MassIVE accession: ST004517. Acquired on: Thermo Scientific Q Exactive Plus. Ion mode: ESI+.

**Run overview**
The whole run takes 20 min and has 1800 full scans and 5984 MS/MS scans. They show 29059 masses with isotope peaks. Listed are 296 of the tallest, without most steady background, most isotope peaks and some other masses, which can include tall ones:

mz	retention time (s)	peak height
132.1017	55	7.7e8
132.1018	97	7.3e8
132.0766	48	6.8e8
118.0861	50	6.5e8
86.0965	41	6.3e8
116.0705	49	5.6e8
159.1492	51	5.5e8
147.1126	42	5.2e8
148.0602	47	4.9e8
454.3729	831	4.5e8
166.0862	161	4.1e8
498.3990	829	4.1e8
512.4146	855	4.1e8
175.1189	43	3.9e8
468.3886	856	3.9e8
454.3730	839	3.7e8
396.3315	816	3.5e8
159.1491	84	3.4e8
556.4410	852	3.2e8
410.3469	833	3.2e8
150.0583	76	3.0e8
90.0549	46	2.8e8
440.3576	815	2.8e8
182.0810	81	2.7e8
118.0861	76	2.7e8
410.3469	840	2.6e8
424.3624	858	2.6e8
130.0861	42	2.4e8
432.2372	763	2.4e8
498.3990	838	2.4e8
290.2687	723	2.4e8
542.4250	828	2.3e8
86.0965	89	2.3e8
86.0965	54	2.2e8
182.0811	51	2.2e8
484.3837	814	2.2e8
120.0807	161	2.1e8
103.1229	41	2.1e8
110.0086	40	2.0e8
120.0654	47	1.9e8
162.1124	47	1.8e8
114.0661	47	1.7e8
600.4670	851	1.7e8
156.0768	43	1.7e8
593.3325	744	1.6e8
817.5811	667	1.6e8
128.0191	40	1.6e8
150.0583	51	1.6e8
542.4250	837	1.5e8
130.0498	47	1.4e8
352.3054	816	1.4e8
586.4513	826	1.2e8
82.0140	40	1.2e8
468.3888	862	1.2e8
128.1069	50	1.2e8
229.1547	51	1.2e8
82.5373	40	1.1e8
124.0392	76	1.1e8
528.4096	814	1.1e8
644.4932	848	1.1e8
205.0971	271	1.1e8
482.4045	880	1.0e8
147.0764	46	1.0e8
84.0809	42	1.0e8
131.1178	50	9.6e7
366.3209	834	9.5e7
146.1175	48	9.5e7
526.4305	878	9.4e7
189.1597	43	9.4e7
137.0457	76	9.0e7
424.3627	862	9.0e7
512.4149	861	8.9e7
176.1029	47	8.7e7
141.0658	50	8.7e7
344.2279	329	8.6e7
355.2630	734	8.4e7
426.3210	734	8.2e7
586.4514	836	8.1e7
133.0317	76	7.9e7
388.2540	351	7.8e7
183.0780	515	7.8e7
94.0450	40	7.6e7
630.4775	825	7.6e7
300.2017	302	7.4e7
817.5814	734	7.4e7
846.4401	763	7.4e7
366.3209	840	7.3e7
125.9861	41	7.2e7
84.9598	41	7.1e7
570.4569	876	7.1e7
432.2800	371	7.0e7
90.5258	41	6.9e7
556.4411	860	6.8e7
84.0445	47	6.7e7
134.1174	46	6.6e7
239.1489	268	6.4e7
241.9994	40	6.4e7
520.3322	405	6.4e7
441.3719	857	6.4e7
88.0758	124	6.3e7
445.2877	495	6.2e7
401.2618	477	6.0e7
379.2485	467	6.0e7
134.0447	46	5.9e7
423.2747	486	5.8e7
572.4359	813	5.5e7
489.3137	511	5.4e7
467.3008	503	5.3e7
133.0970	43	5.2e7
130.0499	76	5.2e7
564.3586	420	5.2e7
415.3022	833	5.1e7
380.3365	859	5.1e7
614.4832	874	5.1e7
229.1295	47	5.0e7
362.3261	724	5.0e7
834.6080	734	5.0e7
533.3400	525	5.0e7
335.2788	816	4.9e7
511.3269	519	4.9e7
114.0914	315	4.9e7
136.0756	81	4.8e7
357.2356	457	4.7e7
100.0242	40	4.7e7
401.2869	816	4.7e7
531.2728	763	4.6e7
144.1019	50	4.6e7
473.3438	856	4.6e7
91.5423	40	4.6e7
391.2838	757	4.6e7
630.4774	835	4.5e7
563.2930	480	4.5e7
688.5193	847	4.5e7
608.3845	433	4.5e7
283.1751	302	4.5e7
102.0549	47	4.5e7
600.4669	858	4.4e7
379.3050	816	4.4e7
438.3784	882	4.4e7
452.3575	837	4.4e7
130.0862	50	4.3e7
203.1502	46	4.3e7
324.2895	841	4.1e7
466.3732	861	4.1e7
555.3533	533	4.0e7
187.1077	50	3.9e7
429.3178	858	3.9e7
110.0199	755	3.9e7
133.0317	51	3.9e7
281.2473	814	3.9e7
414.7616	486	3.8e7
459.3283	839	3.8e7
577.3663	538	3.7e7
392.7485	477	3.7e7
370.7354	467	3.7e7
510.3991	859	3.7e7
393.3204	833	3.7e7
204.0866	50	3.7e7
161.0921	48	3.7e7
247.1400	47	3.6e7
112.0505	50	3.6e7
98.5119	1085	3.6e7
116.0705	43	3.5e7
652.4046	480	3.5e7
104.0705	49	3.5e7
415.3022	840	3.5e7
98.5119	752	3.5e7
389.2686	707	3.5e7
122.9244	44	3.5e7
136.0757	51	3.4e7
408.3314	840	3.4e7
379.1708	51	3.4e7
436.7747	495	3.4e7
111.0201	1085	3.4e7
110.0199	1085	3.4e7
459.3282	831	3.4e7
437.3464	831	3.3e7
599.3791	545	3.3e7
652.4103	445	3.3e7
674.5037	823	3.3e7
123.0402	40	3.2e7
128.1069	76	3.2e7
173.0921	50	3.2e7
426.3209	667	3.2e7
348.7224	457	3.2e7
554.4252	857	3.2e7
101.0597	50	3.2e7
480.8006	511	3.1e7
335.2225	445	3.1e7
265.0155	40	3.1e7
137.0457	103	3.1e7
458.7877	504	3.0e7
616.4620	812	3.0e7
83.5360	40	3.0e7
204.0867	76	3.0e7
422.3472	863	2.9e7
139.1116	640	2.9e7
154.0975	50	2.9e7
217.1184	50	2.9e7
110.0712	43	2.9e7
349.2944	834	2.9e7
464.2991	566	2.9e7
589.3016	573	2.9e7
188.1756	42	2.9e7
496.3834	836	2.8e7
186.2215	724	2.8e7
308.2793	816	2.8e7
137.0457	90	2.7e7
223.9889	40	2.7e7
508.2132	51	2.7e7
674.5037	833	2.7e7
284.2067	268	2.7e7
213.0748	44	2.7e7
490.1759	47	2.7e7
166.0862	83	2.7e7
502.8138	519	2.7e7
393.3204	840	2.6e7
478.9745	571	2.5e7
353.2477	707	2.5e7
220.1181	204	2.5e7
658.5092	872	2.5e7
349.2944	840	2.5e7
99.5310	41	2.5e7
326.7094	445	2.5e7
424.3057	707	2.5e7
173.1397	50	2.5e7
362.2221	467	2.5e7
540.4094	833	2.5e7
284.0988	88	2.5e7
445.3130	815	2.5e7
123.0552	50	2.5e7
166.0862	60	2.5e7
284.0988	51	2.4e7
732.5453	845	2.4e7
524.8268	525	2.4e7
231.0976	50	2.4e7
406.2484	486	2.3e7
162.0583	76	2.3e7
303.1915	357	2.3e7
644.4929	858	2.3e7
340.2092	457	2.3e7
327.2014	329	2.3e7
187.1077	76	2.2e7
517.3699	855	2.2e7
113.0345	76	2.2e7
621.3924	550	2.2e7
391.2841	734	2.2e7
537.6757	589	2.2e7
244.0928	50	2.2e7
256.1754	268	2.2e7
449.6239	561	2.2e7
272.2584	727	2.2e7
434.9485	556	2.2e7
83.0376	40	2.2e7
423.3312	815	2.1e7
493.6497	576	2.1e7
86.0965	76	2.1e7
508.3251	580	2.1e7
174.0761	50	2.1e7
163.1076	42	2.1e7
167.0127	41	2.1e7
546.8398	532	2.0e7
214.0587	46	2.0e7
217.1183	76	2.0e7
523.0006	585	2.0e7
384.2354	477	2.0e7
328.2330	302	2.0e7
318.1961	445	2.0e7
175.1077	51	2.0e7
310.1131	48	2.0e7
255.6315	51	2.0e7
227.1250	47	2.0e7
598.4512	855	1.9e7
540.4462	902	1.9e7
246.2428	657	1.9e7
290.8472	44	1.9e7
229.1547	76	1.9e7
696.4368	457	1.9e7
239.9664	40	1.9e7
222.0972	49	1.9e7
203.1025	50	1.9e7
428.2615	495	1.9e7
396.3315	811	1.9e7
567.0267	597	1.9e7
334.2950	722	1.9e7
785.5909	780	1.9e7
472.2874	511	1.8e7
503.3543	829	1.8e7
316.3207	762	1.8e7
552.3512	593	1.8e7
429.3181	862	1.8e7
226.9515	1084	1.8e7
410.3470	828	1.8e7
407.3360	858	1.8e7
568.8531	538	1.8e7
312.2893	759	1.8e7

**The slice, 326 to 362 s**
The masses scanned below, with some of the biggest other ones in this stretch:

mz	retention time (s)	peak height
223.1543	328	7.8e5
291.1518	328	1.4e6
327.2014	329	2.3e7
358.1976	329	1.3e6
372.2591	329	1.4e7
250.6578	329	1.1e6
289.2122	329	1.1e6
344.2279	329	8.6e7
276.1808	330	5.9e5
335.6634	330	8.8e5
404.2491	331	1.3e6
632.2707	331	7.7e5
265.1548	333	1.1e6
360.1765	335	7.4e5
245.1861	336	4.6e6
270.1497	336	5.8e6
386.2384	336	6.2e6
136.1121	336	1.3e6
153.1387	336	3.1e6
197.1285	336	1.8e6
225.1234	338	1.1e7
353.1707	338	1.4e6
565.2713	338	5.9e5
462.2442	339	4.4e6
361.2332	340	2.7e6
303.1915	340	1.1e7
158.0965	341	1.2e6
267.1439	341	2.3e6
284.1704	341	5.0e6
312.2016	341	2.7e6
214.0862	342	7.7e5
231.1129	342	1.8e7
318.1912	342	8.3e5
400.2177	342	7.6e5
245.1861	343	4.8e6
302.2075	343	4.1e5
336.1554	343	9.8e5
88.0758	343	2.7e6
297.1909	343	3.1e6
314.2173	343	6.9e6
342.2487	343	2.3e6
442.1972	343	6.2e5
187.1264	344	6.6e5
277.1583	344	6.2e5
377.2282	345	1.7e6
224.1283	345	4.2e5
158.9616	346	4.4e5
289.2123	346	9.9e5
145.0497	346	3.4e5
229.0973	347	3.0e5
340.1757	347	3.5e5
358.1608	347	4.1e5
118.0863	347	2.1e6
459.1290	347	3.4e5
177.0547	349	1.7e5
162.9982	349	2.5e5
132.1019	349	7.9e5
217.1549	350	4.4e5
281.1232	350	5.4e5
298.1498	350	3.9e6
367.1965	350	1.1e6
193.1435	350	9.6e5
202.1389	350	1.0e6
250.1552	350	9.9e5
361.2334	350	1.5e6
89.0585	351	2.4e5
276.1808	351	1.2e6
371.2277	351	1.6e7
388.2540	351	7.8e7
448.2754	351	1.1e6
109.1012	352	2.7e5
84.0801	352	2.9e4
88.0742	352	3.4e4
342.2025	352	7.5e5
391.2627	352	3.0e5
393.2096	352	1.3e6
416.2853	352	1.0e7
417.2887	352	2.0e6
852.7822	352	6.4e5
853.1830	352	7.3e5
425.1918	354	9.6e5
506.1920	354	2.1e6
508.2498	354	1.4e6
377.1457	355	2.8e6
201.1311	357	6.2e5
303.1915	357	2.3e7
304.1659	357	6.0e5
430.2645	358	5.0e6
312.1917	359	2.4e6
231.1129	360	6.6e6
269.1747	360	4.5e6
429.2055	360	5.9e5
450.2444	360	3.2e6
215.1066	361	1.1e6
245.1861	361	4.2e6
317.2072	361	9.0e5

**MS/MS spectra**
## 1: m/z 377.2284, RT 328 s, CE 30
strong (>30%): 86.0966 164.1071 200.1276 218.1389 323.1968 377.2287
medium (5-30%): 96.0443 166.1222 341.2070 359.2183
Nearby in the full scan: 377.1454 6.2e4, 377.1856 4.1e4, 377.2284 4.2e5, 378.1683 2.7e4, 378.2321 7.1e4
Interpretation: Ion C17H33N2O7+, likely [M+H]+ of C17H32N2O7; structure open. Confidence 0.87.
Peak formulas, by exact mass: 86.0966 C5H12N+; 96.0443 C5H6NO+; 164.1071 C10H14NO+; 166.1222 C10H16NO+; 200.1276 C10H18NO3+ (C7H15NO4 lost); 218.1389 C10H20NO4+ (C7H13NO3 lost); 323.1968 C17H27N2O4+ (3 H2O lost); 341.2070 C17H29N2O5+ (2 H2O lost); 359.2183 C17H31N2O6+ (H2O lost); 377.2287 C17H33N2O7+ (precursor)

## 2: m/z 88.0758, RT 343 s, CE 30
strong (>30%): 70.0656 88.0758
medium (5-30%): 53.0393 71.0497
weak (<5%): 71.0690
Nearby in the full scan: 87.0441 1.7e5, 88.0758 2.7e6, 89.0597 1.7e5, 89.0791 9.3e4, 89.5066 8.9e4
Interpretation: Ion C4H10NO+, likely [M+H]+ of C4H9NO; structure open. Confidence 0.96.
Possible structures for C4H9NO [M+H]+ (probability): 13% 3-iminobutan-2-ol, CC(=N)C(C)O; 8% 4-iminobutan-2-ol, CC(O)CC=N; 5% 4-iminobutan-1-ol, N=CCCCO; 74% something else
Peak formulas, by exact mass: 53.0393 C4H5+ (H2O + NH3 lost); 70.0656 C4H8N+ (H2O lost); 71.0497 C4H7O+ (NH3 lost); 88.0758 C4H10NO+ (precursor)

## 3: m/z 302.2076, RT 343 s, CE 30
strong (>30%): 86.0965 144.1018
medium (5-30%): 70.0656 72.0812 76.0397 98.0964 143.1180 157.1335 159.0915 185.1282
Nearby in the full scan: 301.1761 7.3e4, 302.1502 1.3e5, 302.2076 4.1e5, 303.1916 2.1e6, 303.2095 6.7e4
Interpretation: Ion C14H28N3O4+, likely [M+H]+ of C14H27N3O4; structure open. Confidence 0.98.
Peak formulas, by exact mass: 70.0656 C4H8N+; 72.0812 C4H10N+; 76.0397 C2H6NO2+; 86.0965 C5H12N+; 98.0964 C6H12N+; 143.1180 C7H15N2O+ (C7H13NO3 lost); 144.1018 C7H14NO2+ (C7H14N2O2 lost); 157.1335 C8H17N2O+ (C6H11NO3 lost); 159.0915 C10H11N2+; 185.1282 C9H17N2O2+ (C5H11NO2 lost)

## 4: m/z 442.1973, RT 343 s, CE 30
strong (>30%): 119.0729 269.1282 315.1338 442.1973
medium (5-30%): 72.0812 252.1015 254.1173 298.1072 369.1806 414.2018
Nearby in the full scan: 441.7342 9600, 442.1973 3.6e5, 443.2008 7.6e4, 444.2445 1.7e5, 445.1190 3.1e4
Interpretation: Ion C23H28N3O6+, likely [M+H]+ of C23H27N3O6; structure open. Confidence 0.99. Likely class: Carboxylic acids and derivatives.
Possible structures for C23H27N3O6 [M+H]+ (probability): 17% CC(C)C1NC(=O)C(N)Cc2ccc(O)c(c2)Oc2ccc(cc2)CC(C(=O)O)NC1=O (in silico); 83% something else
Peak formulas, by exact mass: 72.0812 C4H10N+; 119.0729 C8H9N+•; 252.1015 C16H14NO2+ (C7H14N2O4 lost); 254.1173 C16H16NO2+ (C7H12N2O4 lost); 269.1282 C16H17N2O2+ (C7H11NO4 lost); 298.1072 C17H16NO4+ (C6H12N2O2 lost); 315.1338 C17H19N2O4+ (C6H9NO2 lost); 369.1806 C21H25N2O4+ (C2H3NO2 lost); 414.2018 C22H28N3O5+ (CO lost); 442.1973 C23H28N3O6+ (precursor)

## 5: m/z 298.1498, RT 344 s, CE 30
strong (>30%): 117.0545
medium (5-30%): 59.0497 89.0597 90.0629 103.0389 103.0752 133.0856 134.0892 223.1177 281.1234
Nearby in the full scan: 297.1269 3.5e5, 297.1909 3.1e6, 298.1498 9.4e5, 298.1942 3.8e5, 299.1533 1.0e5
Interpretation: Composition C11H24NO8+; not identified further. Confidence 1.00.
Peak formulas, by exact mass: 59.0497 C3H7O+; 89.0597 C4H9O2+; 103.0389 C4H7O3+ (C7H17NO5 lost); 103.0752 C5H11O2+ (C6H13NO6 lost); 117.0545 C5H9O3+ (C6H15NO5 lost); 223.1177 C9H19O6+ (C2H5NO2 lost); 281.1234 C11H21O8+ (NH3 lost)

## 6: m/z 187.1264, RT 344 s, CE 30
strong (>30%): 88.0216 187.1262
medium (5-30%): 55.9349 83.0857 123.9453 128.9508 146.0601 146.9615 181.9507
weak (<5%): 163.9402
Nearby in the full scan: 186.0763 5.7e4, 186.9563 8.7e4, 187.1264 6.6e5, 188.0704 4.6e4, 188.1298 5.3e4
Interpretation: Tentatively 3-cyclohexyl-1,1-dimethylthiourea, CN(C)C(=S)NC1CCCCC1 or a related isomer (C9H18N2S, [M+H]+). Confidence 0.52.
Possible structures for C9H18N2S [M+H]+ (probability): 46% 3-cyclohexyl-1,1-dimethylthiourea, CN(C)C(=S)NC1CCCCC1; 54% something else
Peak formulas, by exact mass: 83.0857 C6H11+ (C3H8N2S lost); 88.0216 C3H6NS+ (C6H13N lost); 187.1262 C9H19N2S+ (precursor)

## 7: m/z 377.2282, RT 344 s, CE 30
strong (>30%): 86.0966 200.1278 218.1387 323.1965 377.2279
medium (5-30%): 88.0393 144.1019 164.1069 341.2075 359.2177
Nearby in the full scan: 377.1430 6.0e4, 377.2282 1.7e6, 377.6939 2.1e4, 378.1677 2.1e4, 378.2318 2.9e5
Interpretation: Ion C17H33N2O7+, likely [M+H]+ of C17H32N2O7; structure open. Confidence 0.95. Likely class: Carboxylic acids and derivatives.
Peak formulas, by exact mass: 86.0966 C5H12N+; 88.0393 C3H6NO2+; 144.1019 C7H14NO2+; 164.1069 C10H14NO+; 200.1278 C10H18NO3+ (C7H15NO4 lost); 218.1387 C10H20NO4+ (C7H13NO3 lost); 323.1965 C17H27N2O4+ (3 H2O lost); 341.2075 C17H29N2O5+ (2 H2O lost); 359.2177 C17H31N2O6+ (H2O lost); 377.2279 C17H33N2O7+ (precursor)

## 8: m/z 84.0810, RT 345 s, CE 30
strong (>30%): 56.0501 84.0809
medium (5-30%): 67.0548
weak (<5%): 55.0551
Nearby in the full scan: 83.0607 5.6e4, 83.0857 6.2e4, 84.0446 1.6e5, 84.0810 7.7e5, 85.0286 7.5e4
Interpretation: Composition C5H10N+; not identified further. Confidence 1.00.
Possible structures (probability): 21% Prolinol, OCC1CCCN1 as [M+H-H2O]+; 10% piperidin-3-ol, OC1CCCNC1 as [M+H-H2O]+; 5% Tetrahydropyridine, C1=CNCCC1 as [M+H]+; 64% something else
Peak formulas, by exact mass: 55.0551 C4H7+ (CH3N lost); 56.0501 C3H6N+ (C2H4 lost); 67.0548 C5H7+ (NH3 lost); 84.0809 C5H10N+ (precursor)

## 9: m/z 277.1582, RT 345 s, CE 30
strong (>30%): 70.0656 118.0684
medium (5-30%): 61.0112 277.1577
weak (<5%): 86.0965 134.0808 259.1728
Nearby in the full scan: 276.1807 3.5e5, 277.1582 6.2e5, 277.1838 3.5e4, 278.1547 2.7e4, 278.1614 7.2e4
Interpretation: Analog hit: Met-Leu | CSCCC(N)C(=O)NC(CC(C)C)C(=O)O | [M+H]+ | delta +14.0157 | +CH2. (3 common, 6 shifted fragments) Ion C12H25N2O3S+, neutral C12H24N2O3S. Reads as one more CH2 (methylated form or homolog).
Peak formulas, by exact mass: 61.0112 C2H5S+; 70.0656 C4H8N+; 86.0965 C5H12N+ (C7H13NO3S lost); 118.0684 C5H12NS+ (C7H13NO3 lost); 277.1577 C12H25N2O3S+ (precursor)

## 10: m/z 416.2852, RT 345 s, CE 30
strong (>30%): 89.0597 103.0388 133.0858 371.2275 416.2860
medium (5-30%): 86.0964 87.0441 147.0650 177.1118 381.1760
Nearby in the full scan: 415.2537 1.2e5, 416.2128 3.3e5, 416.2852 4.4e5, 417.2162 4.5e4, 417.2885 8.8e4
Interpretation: Ion C18H42NO9+, likely [M+NH4]+ of C18H38O9; structure open. Confidence 0.75.
Peak formulas, by exact mass: 87.0441 C4H7O2+; 89.0597 C4H9O2+; 103.0388 C4H7O3+; 147.0650 C6H11O4+; 177.1118 C8H17O4+; 371.2275 C16H35O9+ (C2H7N lost); 416.2860 C18H42NO9+ (precursor)

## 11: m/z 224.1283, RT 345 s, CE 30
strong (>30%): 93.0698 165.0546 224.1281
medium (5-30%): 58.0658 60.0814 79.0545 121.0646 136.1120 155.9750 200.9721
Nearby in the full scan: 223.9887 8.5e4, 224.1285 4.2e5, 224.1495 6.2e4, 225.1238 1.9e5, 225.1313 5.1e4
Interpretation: Composition C12H18NO3+; not identified further. Confidence 1.00.
Peak formulas, by exact mass: 58.0658 C3H8N+ (C9H10O3 lost); 60.0814 C3H10N+ (C9H8O3 lost); 79.0545 C6H7+ (C6H11NO3 lost); 93.0698 C7H9+ (C5H9NO3 lost); 121.0646 C8H9O+ (C4H9NO2 lost); 136.1120 C9H14N+ (C3H4O3 lost); 165.0546 C9H9O3+ (C3H9N lost); 224.1281 C12H18NO3+ (precursor)

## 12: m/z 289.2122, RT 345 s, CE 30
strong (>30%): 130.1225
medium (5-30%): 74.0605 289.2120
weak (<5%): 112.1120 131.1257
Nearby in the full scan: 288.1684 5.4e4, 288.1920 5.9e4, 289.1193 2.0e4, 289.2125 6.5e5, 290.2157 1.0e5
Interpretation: Ion C14H29N2O4+, likely [M+H]+ of C14H28N2O4; structure open. Confidence 0.99. Likely class: Carboxylic acids and derivatives.
Peak formulas, by exact mass: 74.0605 C3H8NO+; 112.1120 C7H14N+ (C7H15NO4 lost); 130.1225 C7H16NO+ (C7H13NO3 lost); 289.2120 C14H29N2O4+ (precursor)

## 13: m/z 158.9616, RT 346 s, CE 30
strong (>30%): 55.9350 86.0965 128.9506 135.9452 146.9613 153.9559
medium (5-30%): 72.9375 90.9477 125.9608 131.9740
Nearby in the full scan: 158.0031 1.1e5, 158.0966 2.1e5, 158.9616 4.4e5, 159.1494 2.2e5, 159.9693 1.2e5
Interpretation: Likely salt cluster ion. Confidence 0.80.

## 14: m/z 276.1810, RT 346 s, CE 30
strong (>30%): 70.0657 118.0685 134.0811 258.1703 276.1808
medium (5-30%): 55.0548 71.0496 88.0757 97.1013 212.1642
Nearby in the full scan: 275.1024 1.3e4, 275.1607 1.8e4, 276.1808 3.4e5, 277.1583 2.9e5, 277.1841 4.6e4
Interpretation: Ion C13H26NO5+, likely [M+H]+ of C13H25NO5; structure open. Confidence 0.97.
Peak formulas, by exact mass: 55.0548 C4H7+; 70.0657 C4H8N+; 71.0496 C4H7O+; 88.0757 C4H10NO+ (C9H16O4 lost); 97.1013 C7H13+ (C6H13NO5 lost); 134.0811 C5H12NO3+ (C8H14O2 lost); 212.1642 C12H22NO2+ (CH2O2 + H2O lost); 258.1703 C13H24NO4+ (H2O lost); 276.1808 C13H26NO5+ (precursor)

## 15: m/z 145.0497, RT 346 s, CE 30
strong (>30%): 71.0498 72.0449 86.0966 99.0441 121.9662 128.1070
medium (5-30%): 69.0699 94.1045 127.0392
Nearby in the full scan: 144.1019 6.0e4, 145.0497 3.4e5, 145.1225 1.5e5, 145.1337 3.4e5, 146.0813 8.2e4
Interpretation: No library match. No formula scored well. Mass differences fit CH2O2 to 99.0441, C2H2O3 to 71.0498. By mass alone: 127.0392 C6H7O3+, 99.0441 C5H7O2+, 72.0449 C3H6NO+, 71.0498 C4H7O+, 69.0699 C5H9+. The spectrum may be mixed.

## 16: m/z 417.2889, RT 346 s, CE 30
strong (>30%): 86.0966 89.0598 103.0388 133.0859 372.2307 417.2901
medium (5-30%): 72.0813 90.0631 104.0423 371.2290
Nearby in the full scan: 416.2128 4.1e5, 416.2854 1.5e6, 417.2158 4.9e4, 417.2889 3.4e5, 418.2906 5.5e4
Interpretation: Tentative composition C18H42NO9+. The selected precursor is its M+1 isotope peak. Confidence 0.75.

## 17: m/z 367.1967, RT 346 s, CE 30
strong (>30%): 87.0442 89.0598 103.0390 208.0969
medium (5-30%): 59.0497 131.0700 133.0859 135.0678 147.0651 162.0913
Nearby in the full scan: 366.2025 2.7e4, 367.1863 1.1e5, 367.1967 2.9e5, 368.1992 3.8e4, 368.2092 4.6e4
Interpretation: Ion C16H31O9+, likely [M+H]+ of C16H30O9; structure open. Confidence 0.89.
Possible structures for C16H30O9 [M+H]+ (probability): 17% O=C1COCCOCCOCCOCCOCCOCCOCCO1 (in silico); 83% something else
Peak formulas, by exact mass: 59.0497 C3H7O+; 87.0442 C4H7O2+; 89.0598 C4H9O2+; 103.0390 C4H7O3+; 131.0700 C6H11O3+; 147.0651 C6H11O4+

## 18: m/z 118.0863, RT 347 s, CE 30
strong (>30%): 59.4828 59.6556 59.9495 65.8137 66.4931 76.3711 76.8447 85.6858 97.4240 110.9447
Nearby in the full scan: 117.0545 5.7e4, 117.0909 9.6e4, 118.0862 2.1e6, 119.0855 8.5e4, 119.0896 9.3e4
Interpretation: Tentative composition C5H12NO2+. A better scan would help confirm this. Much of the strong signal is not assigned to this ion.

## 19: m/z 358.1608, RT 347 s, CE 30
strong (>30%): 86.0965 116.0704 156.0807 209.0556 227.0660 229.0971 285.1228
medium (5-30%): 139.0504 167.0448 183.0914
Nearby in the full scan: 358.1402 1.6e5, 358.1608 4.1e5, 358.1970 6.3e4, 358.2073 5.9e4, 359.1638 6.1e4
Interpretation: Ion C15H24N3O7+, likely [M+H]+ of C15H23N3O7; structure open. Confidence 0.82.
Peak formulas, by exact mass: 86.0965 C5H12N+; 116.0704 C5H10NO2+; 139.0504 C6H7N2O2+; 156.0807 C11H10N+; 167.0448 C7H7N2O3+ (C8H17NO4 lost); 183.0914 C12H11N2+; 209.0556 C9H9N2O4+ (C6H15NO3 lost); 227.0660 C9H11N2O5+ (C6H13NO2 lost); 229.0971 C13H13N2O2+

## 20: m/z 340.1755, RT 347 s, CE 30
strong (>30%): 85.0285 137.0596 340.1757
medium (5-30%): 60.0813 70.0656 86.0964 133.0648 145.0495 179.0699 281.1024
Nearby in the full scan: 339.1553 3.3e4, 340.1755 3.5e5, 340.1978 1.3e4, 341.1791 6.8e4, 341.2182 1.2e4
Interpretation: Ion C17H26NO6+, likely [M+H]+ of C17H25NO6; structure open. Confidence 0.83.
Possible structures for C17H25NO6 [M+H]+ (probability): 16% COc1cc(CCC(=O)OC(CC(=O)[O-])C[N+](C)(C)C)ccc1O (in silico); 84% something else
Peak formulas, by exact mass: 60.0813 C3H10N+; 70.0656 C4H8N+; 85.0285 C4H5O2+; 86.0964 C5H12N+; 133.0648 C9H9O+; 137.0596 C8H9O2+; 145.0495 C6H9O4+ (C11H17NO2 lost); 179.0699 C10H11O3+ (C7H15NO3 lost); 281.1024 C14H17O6+ (C3H9N lost); 340.1757 C17H26NO6+ (precursor)

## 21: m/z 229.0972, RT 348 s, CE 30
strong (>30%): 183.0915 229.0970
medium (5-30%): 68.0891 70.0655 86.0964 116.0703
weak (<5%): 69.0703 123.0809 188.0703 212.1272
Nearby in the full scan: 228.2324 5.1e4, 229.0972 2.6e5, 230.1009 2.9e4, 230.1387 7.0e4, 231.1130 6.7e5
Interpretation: Tentative composition C13H13N2O2+. Confidence 0.76.
Peak formulas, by exact mass: 70.0655 C4H8N+ (C9H5NO2 lost); 183.0915 C12H11N2+ (CH2O2 lost); 188.0703 C11H10NO2+ (C2H3N lost); 229.0970 C13H13N2O2+ (precursor)

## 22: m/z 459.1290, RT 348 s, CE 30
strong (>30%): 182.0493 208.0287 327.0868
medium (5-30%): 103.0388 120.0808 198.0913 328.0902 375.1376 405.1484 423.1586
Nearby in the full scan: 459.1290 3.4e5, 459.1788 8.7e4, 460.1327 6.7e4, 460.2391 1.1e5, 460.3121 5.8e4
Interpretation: [M+H]+ of C16H22N6O8S, probably CSc1nc(NC(=O)NC(C(=O)O)C(C)O)c2ncn(C3OC(CO)C(O)C3O)c2n1. Confidence 0.72.
Possible structures for C16H22N6O8S [M+H]+ (probability): 72% CSc1nc(NC(=O)NC(C(=O)O)C(C)O)c2ncn(C3OC(CO)C(O)C3O)c2n1; 28% something else
Peak formulas, by exact mass: 103.0388 C4H7O3+ from *C(C(=O)O)C(C)O; 120.0808 C8H10N+; 182.0493 C6H8N5S+; 208.0287 C7H6N5OS+; 327.0868 C11H15N6O4S+ from *n1cnc2c(NC(=O)NC(C(=O)O)C(C)O)nc(SC)nc21; 375.1376 C13H21N5O8+•

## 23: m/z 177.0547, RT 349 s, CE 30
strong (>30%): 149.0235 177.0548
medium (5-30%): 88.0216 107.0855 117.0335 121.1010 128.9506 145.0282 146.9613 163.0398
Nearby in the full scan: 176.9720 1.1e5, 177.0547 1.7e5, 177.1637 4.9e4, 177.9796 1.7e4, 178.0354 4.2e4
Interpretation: Tentative composition C10H9O3+. Confidence 0.55. The spectrum may be mixed.
Peak formulas, by exact mass: 117.0335 C8H5O+ (C2H4O2 lost); 145.0282 C9H5O2+ (CH4O lost); 149.0235 C8H5O3+ (C2H4 lost); 163.0398 C9H7O3+ (CH2 lost); 177.0548 C10H9O3+ (precursor)

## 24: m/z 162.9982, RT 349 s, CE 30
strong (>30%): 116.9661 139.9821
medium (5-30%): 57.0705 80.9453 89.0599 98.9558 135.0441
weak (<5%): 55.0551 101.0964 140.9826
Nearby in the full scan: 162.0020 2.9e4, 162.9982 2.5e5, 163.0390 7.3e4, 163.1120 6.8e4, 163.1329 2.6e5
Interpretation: Likely inorganic or metal-containing ion. Confidence 0.80. The spectrum may be mixed.

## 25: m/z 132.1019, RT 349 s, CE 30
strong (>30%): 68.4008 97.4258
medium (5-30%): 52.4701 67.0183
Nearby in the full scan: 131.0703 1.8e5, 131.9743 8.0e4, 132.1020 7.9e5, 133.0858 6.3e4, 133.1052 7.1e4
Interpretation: Composition C6H14NO2+; not identified further. A better scan would help confirm this. Much of the strong signal is not assigned to this ion.

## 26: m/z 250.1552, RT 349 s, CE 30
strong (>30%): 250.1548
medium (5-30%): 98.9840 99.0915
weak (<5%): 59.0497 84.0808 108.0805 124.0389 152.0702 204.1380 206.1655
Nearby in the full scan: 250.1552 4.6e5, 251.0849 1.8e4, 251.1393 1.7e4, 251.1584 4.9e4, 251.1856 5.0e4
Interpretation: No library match. No formula scored well. Mass differences fit CO2 to 206.1655. By mass alone: 108.0805 C7H10N+, 99.0915 C5H11N2+, 84.0808 C5H10N+, 59.0497 C3H7O+. Often a marker: 84.0808 (lysine or pipecolate immonium); isomers are possible.

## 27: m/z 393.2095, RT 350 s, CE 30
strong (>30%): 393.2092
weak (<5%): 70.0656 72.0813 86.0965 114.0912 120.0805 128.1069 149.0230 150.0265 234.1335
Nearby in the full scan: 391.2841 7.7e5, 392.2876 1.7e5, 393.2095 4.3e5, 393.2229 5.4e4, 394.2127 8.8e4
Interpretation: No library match. No formula scored well. By mass alone: 128.1069 C7H14NO+, 120.0805 C8H10N+, 114.0912 C6H12NO+, 86.0965 C5H12N+, 72.0813 C4H10N+, 70.0656 C4H8N+. Often a marker: 120.0805 (phenylalanine immonium), 86.0965 (leucine or isoleucine immonium), 70.0656 (proline immonium); isomers are possible.

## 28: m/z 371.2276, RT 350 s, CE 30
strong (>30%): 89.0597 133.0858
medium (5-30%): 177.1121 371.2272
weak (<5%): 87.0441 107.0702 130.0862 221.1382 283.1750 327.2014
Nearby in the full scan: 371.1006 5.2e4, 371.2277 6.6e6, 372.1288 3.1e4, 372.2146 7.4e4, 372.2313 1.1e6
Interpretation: Composition C16H35O9+; not identified further. Confidence 0.99.
Peak formulas, by exact mass: 89.0597 C4H9O2+; 177.1121 C8H17O4+ (C8H18O5 lost); 371.2272 C16H35O9+ (precursor)

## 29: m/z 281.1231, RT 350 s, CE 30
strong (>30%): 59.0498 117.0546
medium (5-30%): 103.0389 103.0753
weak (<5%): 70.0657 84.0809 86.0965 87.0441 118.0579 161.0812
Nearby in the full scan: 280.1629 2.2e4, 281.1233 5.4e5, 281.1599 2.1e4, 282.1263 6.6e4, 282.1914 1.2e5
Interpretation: Ion C11H21O8+, likely [M+H]+ of C11H20O8; structure open. Confidence 0.95. Likely class: Carboxylic acids and derivatives.
Possible structures for C11H20O8 [M+H]+ (probability): 51% COC(=O)COCCOCCOCCOCC(=O)O; 49% something else
Peak formulas, by exact mass: 59.0498 C3H7O+; 103.0389 C4H7O3+ (C7H14O5 lost); 103.0753 C5H11O2+ (C6H10O6 lost); 117.0546 C5H9O3+ (C6H12O5 lost)

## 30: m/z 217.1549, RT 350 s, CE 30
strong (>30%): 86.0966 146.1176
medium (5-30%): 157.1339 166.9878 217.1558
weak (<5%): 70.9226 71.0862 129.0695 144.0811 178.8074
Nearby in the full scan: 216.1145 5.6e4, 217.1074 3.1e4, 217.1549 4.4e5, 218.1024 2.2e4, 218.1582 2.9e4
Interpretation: Ion C10H21N2O3+, likely [M+H]+ of C10H20N2O3; structure open. Confidence 0.98.
Peak formulas, by exact mass: 86.0966 C5H12N+ (C5H9NO3 lost); 146.1176 C7H16NO2+ (C3H5NO lost); 157.1339 C8H17N2O+ (C2H4O2 lost); 217.1558 C10H21N2O3+ (precursor)

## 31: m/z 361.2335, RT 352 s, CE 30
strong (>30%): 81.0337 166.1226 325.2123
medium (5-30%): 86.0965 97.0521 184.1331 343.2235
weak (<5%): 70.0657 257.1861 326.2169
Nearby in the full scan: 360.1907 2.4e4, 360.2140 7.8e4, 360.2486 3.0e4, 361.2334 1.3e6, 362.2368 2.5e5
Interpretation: Level 4: C17H32N2O6 | [M+H]+.
Peak formulas, by exact mass: 81.0337 C5H5O+; 86.0965 C5H12N+; 166.1226 C10H16NO+ (C7H17NO5 lost); 184.1331 C10H18NO2+ (C7H15NO4 lost); 325.2123 C17H29N2O4+ (2 H2O lost); 343.2235 C17H31N2O5+ (H2O lost)

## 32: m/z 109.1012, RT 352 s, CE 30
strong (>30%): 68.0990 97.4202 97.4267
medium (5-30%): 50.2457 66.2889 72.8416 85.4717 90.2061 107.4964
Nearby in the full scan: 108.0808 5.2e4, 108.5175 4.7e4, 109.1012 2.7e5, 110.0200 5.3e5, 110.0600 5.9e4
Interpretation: Tentative composition C8H13+. May be an in-source fragment. Much of the strong signal is not assigned to this ion.

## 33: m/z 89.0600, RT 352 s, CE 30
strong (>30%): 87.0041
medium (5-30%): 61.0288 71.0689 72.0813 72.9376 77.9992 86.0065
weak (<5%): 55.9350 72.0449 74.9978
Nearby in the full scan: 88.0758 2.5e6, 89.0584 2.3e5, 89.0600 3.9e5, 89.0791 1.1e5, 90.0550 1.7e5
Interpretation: Composition C4H9O2+; not identified further. A better scan would help confirm this. Much of the strong signal is not assigned to this ion. The spectrum may be mixed.

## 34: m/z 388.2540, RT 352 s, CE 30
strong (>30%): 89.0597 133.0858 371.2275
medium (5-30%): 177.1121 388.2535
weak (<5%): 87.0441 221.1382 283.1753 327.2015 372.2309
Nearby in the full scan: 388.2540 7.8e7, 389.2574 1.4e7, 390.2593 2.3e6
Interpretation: Elutes with scan 28, and together they fit one molecule, C16H34O9, as [M+H]+ there and [M+NH4]+ here. [M+NH4]+ of C16H34O9: Octaethylene glycol, OCCOCCOCCOCCOCCOCCOCCOCCO. Confidence 0.92.
Possible structures for C16H34O9 [M+NH4]+ (probability): 92% Octaethylene glycol, OCCOCCOCCOCCOCCOCCOCCOCCO; 8% something else
Peak formulas, by exact mass: 89.0597 C4H9O2+ from *CCOCCO; 177.1121 C8H17O4+ from *CCOCCOCCOCCO; 371.2275 C16H35O9+ (NH3 lost); 388.2535 C16H38NO9+ (precursor)

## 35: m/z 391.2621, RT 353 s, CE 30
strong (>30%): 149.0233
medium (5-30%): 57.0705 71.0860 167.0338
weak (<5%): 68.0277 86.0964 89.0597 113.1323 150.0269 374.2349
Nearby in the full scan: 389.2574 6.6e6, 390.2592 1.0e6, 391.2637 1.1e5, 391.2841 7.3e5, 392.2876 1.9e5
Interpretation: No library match. No formula scored well. By mass alone: 71.0860 C5H11+, 57.0705 C4H9+. The spectrum may be mixed.

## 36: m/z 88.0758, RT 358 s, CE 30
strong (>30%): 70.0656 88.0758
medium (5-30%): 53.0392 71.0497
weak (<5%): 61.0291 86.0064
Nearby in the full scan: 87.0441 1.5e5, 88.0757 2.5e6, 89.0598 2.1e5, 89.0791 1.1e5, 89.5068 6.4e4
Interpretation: Ion C4H10NO+, likely [M+H]+ of C4H9NO; structure open. Confidence 0.95.
Possible structures for C4H9NO [M+H]+ (probability): 13% 3-iminobutan-2-ol, CC(=N)C(C)O; 8% 4-iminobutan-2-ol, CC(O)CC=N; 5% 4-iminobutan-1-ol, N=CCCCO; 74% something else
Peak formulas, by exact mass: 53.0392 C4H5+ (H2O + NH3 lost); 70.0656 C4H8N+ (H2O lost); 71.0497 C4H7O+ (NH3 lost); 88.0758 C4H10NO+ (precursor)

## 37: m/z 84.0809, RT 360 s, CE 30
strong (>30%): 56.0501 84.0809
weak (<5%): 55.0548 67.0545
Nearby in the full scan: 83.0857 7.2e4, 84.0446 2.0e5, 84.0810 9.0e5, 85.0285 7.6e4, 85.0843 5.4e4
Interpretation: Composition C5H10N+; not identified further. May be an in-source fragment. Confidence 1.00.
Peak formulas, by exact mass: 55.0548 C4H7+ (CH3N lost); 56.0501 C3H6N+ (C2H4 lost); 67.0545 C5H7+ (NH3 lost); 84.0809 C5H10N+ (precursor)

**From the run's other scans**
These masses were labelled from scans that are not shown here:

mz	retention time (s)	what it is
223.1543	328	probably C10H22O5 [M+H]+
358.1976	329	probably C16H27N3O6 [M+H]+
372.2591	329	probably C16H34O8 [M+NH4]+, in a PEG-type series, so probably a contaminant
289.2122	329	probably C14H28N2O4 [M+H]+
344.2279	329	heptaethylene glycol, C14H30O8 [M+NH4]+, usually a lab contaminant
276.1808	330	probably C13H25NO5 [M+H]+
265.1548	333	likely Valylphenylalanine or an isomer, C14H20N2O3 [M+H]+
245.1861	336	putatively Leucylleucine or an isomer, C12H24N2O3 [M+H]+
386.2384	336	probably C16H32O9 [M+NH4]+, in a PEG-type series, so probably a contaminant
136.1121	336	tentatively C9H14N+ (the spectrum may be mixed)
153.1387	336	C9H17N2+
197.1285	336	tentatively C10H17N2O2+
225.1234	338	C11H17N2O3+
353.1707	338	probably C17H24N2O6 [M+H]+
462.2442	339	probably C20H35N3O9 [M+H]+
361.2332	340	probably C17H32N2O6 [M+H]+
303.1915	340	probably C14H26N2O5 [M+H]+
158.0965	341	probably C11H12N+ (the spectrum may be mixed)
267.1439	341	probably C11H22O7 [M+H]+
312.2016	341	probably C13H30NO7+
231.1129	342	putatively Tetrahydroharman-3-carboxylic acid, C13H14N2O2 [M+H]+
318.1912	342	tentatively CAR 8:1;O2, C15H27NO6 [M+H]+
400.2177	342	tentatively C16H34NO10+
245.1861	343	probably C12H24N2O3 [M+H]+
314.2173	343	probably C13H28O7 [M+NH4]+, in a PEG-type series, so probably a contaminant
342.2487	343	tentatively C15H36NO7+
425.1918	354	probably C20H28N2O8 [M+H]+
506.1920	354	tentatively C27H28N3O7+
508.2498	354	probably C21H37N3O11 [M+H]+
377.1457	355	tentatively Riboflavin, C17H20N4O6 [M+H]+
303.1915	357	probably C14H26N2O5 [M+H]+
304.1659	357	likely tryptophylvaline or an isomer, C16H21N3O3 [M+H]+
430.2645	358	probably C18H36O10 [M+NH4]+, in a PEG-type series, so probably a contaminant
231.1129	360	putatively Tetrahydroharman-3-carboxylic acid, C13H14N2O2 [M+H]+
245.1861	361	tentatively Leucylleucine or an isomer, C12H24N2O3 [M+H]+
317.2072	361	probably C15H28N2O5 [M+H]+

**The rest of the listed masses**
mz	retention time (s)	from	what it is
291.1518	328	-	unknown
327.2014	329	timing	probably [M+H]+ of the molecule that gives 344.2279 (heptaethylene glycol), usually a lab contaminant
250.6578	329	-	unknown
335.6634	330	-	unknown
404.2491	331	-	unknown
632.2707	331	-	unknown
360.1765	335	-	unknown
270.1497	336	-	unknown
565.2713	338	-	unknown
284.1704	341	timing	probably [M+NH4]+ of the molecule that gives 267.1439 (C11H22O7)
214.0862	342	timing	probably [M+H-NH3]+ of the molecule that gives 231.1129 (putatively Tetrahydroharman-3-carboxylic acid)
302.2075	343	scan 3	probably C14H27N3O4 [M+H]+
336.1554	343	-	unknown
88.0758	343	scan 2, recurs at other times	probably C4H9NO [M+H]+ (perhaps background, or a peak's tail)
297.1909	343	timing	probably [M+H]+ of the molecule that gives 314.2173 (C13H28O7), in a PEG-type series, so probably a contaminant
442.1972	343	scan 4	probably C23H27N3O6 [M+H]+
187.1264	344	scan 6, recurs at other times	tentatively 3-cyclohexyl-1,1-dimethylthiourea or an isomer, C9H18N2S [M+H]+ (perhaps background, or a peak's tail)
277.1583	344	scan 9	probably C12H24N2O3S [M+H]+
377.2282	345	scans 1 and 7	probably C17H32N2O7 [M+H]+
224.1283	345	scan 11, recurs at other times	C12H18NO3+ (perhaps background, or a peak's tail)
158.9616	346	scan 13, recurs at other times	probably a salt cluster ion (perhaps background, or a peak's tail)
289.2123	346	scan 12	probably C14H28N2O4 [M+H]+
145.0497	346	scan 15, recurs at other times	unknown (perhaps background, or a peak's tail)
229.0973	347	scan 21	tentatively C13H13N2O2+
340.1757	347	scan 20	probably C17H25NO6 [M+H]+
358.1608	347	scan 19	probably C15H23N3O7 [M+H]+
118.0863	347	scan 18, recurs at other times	tentatively C5H12NO2+ (the spectrum may be mixed) (perhaps background, or a peak's tail)
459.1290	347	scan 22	likely CSc1nc(NC(=O)NC(C(=O)O)C(C)O)c2ncn(C3OC(CO)C(O)C3O)c2n1, C16H22N6O8S [M+H]+
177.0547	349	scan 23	tentatively C10H9O3+ (the spectrum may be mixed)
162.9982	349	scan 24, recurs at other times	probably an inorganic or metal-containing ion (perhaps background, or a peak's tail)
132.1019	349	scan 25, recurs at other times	probably C6H14NO2+ (the spectrum may be mixed) (perhaps background, or a peak's tail)
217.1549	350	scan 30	probably C10H20N2O3 [M+H]+
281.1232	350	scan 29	probably C11H20O8 [M+H]+
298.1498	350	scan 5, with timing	probably [M+NH4]+ of the molecule that gives 281.1232 (C11H20O8)
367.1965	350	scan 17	probably C16H30O9 [M+H]+
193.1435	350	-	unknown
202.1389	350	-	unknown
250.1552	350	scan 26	unknown
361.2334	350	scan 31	probably C17H32N2O6 [M+H]+
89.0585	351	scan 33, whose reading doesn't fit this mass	unknown
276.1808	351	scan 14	probably C13H25NO5 [M+H]+
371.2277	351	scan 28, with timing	probably [M+H]+ of the molecule that gives 388.2540 (Octaethylene glycol), usually a lab contaminant
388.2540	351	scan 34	Octaethylene glycol, C16H34O9 [M+NH4]+, usually a lab contaminant
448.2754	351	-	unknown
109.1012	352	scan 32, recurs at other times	tentatively C8H13+ (the spectrum may be mixed) (perhaps background, or a peak's tail)
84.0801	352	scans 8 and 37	C5H10N+
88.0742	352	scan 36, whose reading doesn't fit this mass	unknown
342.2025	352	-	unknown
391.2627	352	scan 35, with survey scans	probably an isotope peak of 388.2540
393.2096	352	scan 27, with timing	probably [M+Na]+ of the molecule that gives 388.2540 (Octaethylene glycol), usually a lab contaminant
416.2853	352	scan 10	probably C18H38O9 [M+NH4]+, in a PEG-type series, so probably a contaminant
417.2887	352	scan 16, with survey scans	probably an isotope peak of 416.2853
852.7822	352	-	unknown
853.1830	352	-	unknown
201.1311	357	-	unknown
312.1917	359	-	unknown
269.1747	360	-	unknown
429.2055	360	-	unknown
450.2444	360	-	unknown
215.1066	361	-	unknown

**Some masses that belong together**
- At 329 s, 2 masses probably come from one molecule, heptaethylene glycol (C14H30O8), usually a lab contaminant: 344.2279 [M+NH4]+ and 327.2014 [M+H]+.
- At 341 s, 2 masses probably come from one molecule, C11H22O7: 267.1439 [M+H]+ and 284.1704 [M+NH4]+.
- At 342 s, 2 masses probably come from one molecule, putatively Tetrahydroharman-3-carboxylic acid (C13H14N2O2): 231.1129 [M+H]+ and 214.0862 [M+H-NH3]+.
- At 343 s, 2 masses probably come from one molecule, C13H28O7, in a PEG-type series, so probably a contaminant: 314.2173 [M+NH4]+ and 297.1909 [M+H]+.
- At 350 s, 2 masses probably come from one molecule, C11H20O8: 281.1232 [M+H]+ and 298.1498 [M+NH4]+.
- At 351 s, 3 masses probably come from one molecule, Octaethylene glycol (C16H34O9), usually a lab contaminant: 388.2540 [M+NH4]+, 371.2277 [M+H]+ and 393.2096 [M+Na]+.